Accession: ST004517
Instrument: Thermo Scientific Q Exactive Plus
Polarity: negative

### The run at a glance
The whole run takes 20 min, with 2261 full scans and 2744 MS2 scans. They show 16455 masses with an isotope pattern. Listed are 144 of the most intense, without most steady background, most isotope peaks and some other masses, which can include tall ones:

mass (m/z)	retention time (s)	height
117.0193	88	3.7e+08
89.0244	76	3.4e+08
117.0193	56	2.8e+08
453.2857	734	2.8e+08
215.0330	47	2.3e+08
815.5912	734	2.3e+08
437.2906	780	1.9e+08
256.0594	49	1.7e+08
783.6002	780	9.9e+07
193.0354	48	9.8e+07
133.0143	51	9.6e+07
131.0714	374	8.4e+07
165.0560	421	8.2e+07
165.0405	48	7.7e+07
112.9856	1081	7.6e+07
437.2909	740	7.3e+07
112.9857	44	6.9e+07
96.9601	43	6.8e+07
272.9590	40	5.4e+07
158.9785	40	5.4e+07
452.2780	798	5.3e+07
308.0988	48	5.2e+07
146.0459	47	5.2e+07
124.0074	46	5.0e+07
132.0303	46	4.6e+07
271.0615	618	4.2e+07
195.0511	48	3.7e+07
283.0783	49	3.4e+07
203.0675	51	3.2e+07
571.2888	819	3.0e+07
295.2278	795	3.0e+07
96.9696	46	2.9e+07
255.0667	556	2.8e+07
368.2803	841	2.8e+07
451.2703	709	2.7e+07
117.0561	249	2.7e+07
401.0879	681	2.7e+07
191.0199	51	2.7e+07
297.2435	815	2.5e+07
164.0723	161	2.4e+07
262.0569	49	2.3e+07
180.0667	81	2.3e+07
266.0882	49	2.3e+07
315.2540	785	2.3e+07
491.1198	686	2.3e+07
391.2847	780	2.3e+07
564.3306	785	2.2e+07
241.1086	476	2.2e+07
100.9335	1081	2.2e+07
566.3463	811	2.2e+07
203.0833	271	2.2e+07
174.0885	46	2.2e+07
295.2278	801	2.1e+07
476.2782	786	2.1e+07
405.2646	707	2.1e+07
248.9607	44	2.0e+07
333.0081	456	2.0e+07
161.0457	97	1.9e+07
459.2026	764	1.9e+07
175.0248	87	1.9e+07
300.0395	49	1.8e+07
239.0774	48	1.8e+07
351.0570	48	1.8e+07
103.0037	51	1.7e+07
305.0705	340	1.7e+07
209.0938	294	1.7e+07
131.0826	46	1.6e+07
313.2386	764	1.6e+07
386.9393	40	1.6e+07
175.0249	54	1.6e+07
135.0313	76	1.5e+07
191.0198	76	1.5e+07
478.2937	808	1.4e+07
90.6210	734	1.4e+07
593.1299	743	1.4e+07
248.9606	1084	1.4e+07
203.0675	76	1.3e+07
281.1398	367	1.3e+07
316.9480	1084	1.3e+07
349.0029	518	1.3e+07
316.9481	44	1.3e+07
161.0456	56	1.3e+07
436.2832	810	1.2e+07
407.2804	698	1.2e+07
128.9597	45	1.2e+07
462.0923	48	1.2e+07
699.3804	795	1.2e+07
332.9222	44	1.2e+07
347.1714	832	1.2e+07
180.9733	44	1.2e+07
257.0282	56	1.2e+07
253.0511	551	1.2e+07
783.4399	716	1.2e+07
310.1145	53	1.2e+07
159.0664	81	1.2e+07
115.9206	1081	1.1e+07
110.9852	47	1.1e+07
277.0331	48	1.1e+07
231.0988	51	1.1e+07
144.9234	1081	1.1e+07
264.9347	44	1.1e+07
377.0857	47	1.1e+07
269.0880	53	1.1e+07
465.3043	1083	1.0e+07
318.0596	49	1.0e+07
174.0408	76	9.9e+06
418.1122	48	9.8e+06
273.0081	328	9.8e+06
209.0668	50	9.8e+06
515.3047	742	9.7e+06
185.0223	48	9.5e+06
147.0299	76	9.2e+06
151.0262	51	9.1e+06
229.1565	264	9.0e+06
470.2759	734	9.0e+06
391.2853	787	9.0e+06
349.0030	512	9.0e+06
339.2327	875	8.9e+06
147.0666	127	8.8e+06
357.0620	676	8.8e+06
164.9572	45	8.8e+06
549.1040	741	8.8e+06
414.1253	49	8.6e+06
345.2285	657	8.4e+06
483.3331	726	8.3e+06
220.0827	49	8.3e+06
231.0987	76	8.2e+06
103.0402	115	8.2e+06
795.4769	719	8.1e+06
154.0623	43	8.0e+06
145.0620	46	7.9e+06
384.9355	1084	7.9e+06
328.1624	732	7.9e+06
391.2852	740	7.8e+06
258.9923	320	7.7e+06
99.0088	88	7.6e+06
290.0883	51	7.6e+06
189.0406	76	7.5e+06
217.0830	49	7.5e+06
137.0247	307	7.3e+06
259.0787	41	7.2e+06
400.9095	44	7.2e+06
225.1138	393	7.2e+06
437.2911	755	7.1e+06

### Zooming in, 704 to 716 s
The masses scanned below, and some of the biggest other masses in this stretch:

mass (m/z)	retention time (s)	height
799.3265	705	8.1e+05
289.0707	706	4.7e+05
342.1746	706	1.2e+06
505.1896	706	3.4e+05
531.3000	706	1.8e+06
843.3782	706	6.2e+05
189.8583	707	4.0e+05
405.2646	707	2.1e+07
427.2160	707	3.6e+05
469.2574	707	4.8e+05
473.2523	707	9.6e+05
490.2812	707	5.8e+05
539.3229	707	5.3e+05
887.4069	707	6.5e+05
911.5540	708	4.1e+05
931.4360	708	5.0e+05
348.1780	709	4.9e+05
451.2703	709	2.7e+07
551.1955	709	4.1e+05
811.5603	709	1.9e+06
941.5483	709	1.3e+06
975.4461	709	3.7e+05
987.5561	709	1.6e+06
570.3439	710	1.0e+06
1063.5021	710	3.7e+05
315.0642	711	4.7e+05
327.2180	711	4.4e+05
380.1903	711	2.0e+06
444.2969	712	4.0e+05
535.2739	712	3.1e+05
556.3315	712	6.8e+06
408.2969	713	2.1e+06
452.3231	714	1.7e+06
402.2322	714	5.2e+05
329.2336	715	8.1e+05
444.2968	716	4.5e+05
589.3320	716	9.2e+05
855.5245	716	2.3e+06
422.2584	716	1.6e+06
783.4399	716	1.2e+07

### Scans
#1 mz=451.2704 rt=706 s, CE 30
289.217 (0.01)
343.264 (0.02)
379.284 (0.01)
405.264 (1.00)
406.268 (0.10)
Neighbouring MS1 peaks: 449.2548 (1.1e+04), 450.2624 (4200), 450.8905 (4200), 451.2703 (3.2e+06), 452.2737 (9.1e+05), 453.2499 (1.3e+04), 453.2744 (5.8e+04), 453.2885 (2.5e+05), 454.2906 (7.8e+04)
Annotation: Ion formula C25H39O7-; adduct and structure open. Estimated probability 1.00. Class: Steroids and steroid derivatives.
Fragment ions:
405.264 C24H37O5- loss of CH2O2

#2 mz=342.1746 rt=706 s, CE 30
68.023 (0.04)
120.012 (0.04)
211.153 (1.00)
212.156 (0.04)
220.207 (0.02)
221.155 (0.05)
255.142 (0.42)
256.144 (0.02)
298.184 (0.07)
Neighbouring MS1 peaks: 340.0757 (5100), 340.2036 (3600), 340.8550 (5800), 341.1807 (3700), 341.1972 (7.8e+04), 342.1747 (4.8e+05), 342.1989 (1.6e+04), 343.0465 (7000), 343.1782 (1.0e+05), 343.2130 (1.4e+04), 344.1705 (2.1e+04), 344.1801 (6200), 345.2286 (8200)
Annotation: C17H28NO4S-; most likely C17H29NO4S as [M-H]-. No structure assigned. Estimated probability 0.96.
Fragment ions:
298.184 C16H28NO2S- loss of CO2
255.142 C14H23O2S- loss of C3H5NO2
221.155 C14H21O2-
211.153 C13H23S-
120.012 C3H6NO2S-

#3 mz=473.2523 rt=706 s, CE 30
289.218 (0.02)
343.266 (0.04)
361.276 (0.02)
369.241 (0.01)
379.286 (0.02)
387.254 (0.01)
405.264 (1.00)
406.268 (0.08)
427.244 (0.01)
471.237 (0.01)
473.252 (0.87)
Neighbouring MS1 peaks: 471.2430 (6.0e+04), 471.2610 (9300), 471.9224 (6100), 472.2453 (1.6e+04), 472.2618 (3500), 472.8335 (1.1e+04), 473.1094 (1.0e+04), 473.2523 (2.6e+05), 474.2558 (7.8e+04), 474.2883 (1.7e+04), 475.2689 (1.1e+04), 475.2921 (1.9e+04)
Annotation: Ion formula C25H38NaO7-; adduct and structure open. This ion alone may not settle the call. Estimated probability 0.98.

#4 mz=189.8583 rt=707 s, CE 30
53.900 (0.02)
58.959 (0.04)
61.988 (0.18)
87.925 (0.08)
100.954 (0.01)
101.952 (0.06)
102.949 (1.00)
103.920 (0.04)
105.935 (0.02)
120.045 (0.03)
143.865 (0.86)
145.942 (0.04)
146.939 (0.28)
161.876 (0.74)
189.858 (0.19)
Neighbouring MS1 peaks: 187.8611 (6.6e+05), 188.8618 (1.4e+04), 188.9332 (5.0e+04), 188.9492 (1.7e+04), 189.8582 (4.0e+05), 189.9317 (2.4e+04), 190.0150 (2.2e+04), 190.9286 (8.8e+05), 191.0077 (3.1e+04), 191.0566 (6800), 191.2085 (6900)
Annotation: Likely inorganic or metal-containing ion. Estimated probability 0.80.

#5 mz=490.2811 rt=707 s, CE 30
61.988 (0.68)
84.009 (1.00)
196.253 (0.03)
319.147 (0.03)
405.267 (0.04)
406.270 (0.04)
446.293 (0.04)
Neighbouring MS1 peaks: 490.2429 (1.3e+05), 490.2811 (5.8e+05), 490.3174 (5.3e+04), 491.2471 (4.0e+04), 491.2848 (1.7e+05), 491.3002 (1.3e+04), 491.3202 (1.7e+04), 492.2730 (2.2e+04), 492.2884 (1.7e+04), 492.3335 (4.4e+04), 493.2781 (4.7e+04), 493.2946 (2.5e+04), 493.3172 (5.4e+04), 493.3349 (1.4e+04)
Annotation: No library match. Tentative formulas, best first: C27H40NO7-, score 0.87.

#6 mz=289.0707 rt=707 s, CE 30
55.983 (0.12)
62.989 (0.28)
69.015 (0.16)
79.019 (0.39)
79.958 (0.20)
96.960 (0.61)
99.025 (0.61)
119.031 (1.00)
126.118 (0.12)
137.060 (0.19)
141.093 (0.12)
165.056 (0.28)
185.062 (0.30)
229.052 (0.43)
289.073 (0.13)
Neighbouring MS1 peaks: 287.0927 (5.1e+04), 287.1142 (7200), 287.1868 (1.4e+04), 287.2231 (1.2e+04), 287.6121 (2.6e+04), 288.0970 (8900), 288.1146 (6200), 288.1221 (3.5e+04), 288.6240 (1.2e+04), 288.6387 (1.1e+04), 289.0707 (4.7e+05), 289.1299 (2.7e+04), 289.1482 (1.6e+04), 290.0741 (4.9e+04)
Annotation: Tentative composition C15H13O6-. This ion alone may not settle the call.

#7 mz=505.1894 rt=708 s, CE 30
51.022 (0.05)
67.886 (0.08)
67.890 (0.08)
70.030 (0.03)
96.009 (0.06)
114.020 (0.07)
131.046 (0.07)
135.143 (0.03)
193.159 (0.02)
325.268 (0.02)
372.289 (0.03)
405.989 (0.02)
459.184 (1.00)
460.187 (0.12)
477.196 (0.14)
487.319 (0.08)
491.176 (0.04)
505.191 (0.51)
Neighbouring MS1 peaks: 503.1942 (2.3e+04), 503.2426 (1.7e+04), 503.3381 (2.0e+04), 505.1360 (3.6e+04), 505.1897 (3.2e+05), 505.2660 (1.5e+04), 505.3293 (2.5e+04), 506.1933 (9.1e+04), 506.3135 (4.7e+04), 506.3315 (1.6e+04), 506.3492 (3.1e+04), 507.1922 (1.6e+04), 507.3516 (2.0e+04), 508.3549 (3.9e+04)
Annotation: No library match. No formula scored well. Mass differences fit CH2O2 to 459.184.

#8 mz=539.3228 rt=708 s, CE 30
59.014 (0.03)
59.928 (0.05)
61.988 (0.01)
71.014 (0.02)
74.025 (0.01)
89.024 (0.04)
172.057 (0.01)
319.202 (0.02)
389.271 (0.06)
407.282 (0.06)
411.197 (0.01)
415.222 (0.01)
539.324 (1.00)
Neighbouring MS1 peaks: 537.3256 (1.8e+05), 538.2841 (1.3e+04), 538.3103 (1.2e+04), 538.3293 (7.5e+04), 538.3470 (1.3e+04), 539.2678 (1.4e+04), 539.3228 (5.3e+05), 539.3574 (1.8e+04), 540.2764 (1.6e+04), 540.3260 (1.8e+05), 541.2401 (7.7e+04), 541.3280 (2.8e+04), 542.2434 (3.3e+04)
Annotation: Tentative composition C29H47O9-. Estimated probability 0.79.
Fragment ions:
539.324 precursor
407.282 C24H39O5-
389.271 C24H37O4-
89.024 C3H5O3-
71.014 C3H3O2-
59.014 C2H3O2-

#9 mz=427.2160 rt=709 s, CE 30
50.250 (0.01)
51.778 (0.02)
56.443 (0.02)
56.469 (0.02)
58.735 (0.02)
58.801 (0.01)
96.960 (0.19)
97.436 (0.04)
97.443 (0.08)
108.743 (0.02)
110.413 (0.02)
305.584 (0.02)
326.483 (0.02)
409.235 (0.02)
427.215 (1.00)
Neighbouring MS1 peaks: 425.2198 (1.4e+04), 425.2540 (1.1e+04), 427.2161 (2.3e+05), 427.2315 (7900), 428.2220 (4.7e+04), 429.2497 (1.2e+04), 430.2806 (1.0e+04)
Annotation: C22H35O6S-; most likely C22H36O6S as [M-H]-. No structure assigned. A better scan would help confirm this. Estimated probability 0.72.
Fragment ions:
427.215 precursor
96.960 HO4S-

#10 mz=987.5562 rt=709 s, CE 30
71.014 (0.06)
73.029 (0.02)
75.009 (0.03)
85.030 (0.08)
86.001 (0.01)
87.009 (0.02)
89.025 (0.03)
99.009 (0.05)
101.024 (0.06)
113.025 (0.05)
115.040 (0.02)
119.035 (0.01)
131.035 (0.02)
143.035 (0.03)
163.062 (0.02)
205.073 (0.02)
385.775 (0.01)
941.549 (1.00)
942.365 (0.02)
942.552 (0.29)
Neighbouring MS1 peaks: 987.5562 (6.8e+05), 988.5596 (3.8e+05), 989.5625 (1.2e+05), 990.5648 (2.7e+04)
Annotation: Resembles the [M+HCOO]- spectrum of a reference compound (CC1OC(OC2C(OC3C(OC4CCC5(C)C(CCC6(C)C5CC=C5C7CC(C)(C)CC(O)C7(C)CCC56C)C4(C)C)OC(C(=O)O)C(O)C3O)OC(CO)C(O)C2O)C(O)C(O)C1O, m/z 971.5221); the precursor differs by +CH4. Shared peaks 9, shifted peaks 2. Ion C50H83O19-, neutral C49H82O17. Treat the relationship as a lead only.
Fragment ions:
941.549 C49H81O17- loss of CH2O2
205.073 C8H13O6-
163.062 C6H11O5-
143.035 C6H7O4-
131.035 C5H7O4-
119.035 C4H7O4-
115.040 C5H7O3-
113.025 C5H5O3-
101.024 C4H5O3-
99.009 C4H3O3-
85.030 C4H5O2-

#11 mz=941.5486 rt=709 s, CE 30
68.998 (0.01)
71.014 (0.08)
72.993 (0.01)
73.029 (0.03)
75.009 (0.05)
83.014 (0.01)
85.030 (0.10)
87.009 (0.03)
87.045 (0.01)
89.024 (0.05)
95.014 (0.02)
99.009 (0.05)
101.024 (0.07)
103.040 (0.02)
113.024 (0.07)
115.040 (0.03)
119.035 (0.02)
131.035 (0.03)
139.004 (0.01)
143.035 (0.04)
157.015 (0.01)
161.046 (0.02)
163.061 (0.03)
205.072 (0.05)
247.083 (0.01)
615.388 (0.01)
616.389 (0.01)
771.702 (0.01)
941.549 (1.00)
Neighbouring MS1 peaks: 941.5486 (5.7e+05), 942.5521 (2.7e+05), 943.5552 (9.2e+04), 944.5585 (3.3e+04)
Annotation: Elutes with scan 10, and the two masses fit one molecule, C49H82O17, as [M+HCOO]- there and [M-H]- here. That would make the ion C49H81O17-.
Fragment ions:
941.549 precursor
615.388 C36H55O8-
247.083 C10H15O7-
205.072 C8H13O6-
163.061 C6H11O5-
161.046 C6H9O5-
157.015 C6H5O5-
143.035 C6H7O4-
131.035 C5H7O4-
119.035 C4H7O4-
115.040 C5H7O3-
113.024 C5H5O3-
103.040 C4H7O3-
101.024 C4H5O3-
99.009 C4H3O3-
95.014 C5H3O2-
89.024 C3H5O3-
87.045 C4H7O2-
87.009 C3H3O3-
85.030 C4H5O2-
83.014 C4H3O2-
75.009 C2H3O3-
73.029 C3H5O2-
72.993 C2HO3-
71.014 C3H3O2-
68.998 C3HO2-

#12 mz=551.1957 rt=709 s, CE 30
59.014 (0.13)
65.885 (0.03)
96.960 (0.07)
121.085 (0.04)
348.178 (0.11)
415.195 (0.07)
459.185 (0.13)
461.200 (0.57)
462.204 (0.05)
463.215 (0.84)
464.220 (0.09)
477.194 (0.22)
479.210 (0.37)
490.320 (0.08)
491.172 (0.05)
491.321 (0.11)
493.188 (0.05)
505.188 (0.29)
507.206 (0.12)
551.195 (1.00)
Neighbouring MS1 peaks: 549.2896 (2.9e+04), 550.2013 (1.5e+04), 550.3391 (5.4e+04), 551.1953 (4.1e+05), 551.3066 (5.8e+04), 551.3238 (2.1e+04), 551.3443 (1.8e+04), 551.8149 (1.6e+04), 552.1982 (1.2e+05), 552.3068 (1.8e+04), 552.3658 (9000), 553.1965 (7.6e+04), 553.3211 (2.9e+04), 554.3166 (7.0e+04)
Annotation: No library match. No formula scored well. Mass differences fit CO2 to 507.206, C2H2O3 to 477.194.

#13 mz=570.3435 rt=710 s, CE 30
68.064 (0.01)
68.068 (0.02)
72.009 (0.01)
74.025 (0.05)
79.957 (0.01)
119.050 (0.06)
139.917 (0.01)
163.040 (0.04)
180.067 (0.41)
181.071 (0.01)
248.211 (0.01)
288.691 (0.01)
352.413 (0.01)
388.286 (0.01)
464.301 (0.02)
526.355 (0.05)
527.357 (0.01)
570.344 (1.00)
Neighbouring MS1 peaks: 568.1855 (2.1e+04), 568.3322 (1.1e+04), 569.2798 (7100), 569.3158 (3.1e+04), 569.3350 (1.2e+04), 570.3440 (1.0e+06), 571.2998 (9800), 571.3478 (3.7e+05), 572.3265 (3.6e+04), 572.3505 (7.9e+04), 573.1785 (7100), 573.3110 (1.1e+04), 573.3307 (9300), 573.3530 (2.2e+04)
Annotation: Tyr-CA, C33H49NO7, [M-H]-, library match (level 2). SMILES CC(CCC(=O)NC(Cc1ccc(O)cc1)C(=O)O)C1CCC2C3C(O)CC4CC(O)CCC4(C)C3CC(O)C12C Alternative with the same formula: Tyr-aMCA (CC(CCC(=O)NC(Cc1ccc(O)cc1)C(=O)O)C1CCC2C3C(O)C(O)C4CC(O)CCC4(C)C3CCC12C).
Fragment ions:
570.344 precursor
526.355 C32H48NO5- loss of CO2
464.301 C26H42NO6-
388.286 C24H38NO3-
180.067 C9H10NO3-
163.040 C9H7O3-
119.050 C8H7O-
74.025 C2H4NO2-

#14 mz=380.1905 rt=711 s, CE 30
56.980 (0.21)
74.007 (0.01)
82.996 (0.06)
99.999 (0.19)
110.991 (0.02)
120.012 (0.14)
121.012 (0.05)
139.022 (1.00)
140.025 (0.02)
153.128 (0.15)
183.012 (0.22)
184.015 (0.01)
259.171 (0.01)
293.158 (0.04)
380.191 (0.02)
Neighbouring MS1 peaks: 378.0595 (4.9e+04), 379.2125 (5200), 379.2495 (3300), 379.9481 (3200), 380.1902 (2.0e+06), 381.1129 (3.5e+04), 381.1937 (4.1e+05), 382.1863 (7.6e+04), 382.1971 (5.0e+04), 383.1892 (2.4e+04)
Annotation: Level 4: C20H31NO4S | [M-H]-.
Fragment ions:
380.191 precursor
293.158 C17H25O2S- loss of C3H5NO2
183.012 C8H7O3S-
153.128 C10H17O-
139.022 C7H7OS-
121.012 C7H5S-
120.012 C3H6NO2S-
82.996 C4H3S-
56.980 C2HS-

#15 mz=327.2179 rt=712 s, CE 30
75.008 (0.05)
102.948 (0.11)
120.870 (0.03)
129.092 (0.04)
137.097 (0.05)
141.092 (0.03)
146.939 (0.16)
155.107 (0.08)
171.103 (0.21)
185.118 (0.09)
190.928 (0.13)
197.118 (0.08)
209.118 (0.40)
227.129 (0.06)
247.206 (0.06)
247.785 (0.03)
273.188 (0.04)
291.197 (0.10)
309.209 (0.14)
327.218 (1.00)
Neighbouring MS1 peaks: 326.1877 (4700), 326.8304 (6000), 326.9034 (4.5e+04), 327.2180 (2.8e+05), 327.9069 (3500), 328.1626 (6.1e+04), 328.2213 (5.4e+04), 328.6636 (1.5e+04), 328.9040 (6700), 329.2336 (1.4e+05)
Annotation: C18H31O5-; most likely C18H32O5 as [M-H]-. No structure assigned. Estimated probability 0.96.
Possible structures for C18H32O5 [M-H]- (probability):
0.08 CCCCCC(O)C1C=CC(CCCCCCCC(=O)O)OO1
0.92 none of these
Fragment ions:
327.218 precursor
309.209 C18H29O4- loss of H2O
291.197 C18H27O3- loss of 2 H2O
247.206 C17H27O- loss of CH4O4
227.129 C12H19O4-
209.118 C12H17O3-
197.118 C11H17O3-
185.118 C10H17O3-
171.103 C9H15O3-
155.107 C9H15O2-
141.092 C8H13O2-
137.097 C9H13O-
129.092 C7H13O2-
75.008 C2H3O3-

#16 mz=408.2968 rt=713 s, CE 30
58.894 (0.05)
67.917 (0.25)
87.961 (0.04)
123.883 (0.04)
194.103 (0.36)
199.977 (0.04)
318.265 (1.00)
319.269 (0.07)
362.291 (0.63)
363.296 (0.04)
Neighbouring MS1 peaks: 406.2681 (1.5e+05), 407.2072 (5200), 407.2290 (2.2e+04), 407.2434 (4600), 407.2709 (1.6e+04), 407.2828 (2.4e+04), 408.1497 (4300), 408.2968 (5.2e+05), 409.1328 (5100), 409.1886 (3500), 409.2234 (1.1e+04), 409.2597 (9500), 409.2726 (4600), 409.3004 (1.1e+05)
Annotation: Tentative composition C20H42NO7-. A better scan would help confirm this. Estimated probability 0.72.
Fragment ions:
362.291 C19H40NO5- loss of CH2O2
318.265 C17H36NO4- loss of C3H6O3
194.103 C7H16NO5-

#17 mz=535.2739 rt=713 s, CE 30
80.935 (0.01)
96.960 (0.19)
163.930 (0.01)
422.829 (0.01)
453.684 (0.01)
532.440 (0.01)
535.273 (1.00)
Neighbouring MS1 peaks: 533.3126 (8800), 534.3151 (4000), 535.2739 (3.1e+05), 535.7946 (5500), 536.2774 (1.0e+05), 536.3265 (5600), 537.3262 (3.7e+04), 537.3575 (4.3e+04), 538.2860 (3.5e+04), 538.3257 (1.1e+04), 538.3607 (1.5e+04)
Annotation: C27H44NaO7S-; most likely C27H46O7S as [M+Na-2H]-. No structure assigned. This ion alone may not settle the call. Estimated probability 0.80.
Fragment ions:
535.273 precursor
96.960 HO4S-

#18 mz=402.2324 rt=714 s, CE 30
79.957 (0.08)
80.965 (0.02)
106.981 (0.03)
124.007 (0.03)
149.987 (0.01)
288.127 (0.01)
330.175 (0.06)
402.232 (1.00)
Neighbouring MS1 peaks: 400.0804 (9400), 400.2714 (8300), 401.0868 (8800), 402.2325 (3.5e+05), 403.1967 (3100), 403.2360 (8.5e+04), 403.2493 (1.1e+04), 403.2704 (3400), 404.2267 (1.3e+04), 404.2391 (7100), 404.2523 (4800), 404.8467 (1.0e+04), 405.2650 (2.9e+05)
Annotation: C20H36NO5S-; most likely C20H37NO5S as [M-H]-. No structure assigned. Estimated probability 0.92.
Fragment ions:
402.232 precursor
330.175 C16H28NO4S- loss of C4H8O
288.127 C13H22NO4S-
149.987 C3H4NO4S-
124.007 C2H6NO3S-
106.981 C2H3O3S-
80.965 HO3S-

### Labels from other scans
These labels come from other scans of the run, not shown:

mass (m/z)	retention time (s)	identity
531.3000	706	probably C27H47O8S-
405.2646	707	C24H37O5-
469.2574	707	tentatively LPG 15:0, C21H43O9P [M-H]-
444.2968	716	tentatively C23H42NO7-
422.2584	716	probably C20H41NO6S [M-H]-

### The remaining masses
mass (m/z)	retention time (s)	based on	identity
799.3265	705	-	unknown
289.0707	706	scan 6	tentatively C15H13O6-
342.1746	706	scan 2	probably C17H29NO4S [M-H]-
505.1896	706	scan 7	unknown
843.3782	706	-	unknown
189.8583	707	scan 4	probably an inorganic or metal-containing ion
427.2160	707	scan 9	probably C22H36O6S [M-H]-
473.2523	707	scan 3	probably C25H38NaO7-
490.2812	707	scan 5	unknown
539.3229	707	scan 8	tentatively C29H47O9-
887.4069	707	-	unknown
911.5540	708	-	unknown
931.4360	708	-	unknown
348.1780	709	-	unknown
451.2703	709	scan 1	C25H39O7-
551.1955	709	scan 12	unknown
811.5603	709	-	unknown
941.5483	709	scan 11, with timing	probably [M-H]- of the molecule that gives 987.5561 (C49H82O17)
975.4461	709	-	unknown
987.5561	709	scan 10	probably C49H82O17 [M+HCOO]-
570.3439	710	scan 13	putatively Tyr-CA or an isomer, C33H49NO7 [M-H]-
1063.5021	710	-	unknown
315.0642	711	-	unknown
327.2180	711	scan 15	probably C18H32O5 [M-H]-
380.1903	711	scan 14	probably C20H31NO4S [M-H]-
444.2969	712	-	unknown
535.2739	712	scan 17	probably C27H46O7S [M+Na-2H]-
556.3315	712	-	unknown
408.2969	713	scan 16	tentatively C20H42NO7-
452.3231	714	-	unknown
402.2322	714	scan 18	probably C20H37NO5S [M-H]-
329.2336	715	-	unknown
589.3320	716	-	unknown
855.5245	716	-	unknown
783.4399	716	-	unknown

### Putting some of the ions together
- At 709 s, 2 masses probably come from one molecule, C49H82O17: 987.5561 [M+HCOO]- and 941.5483 [M-H]-.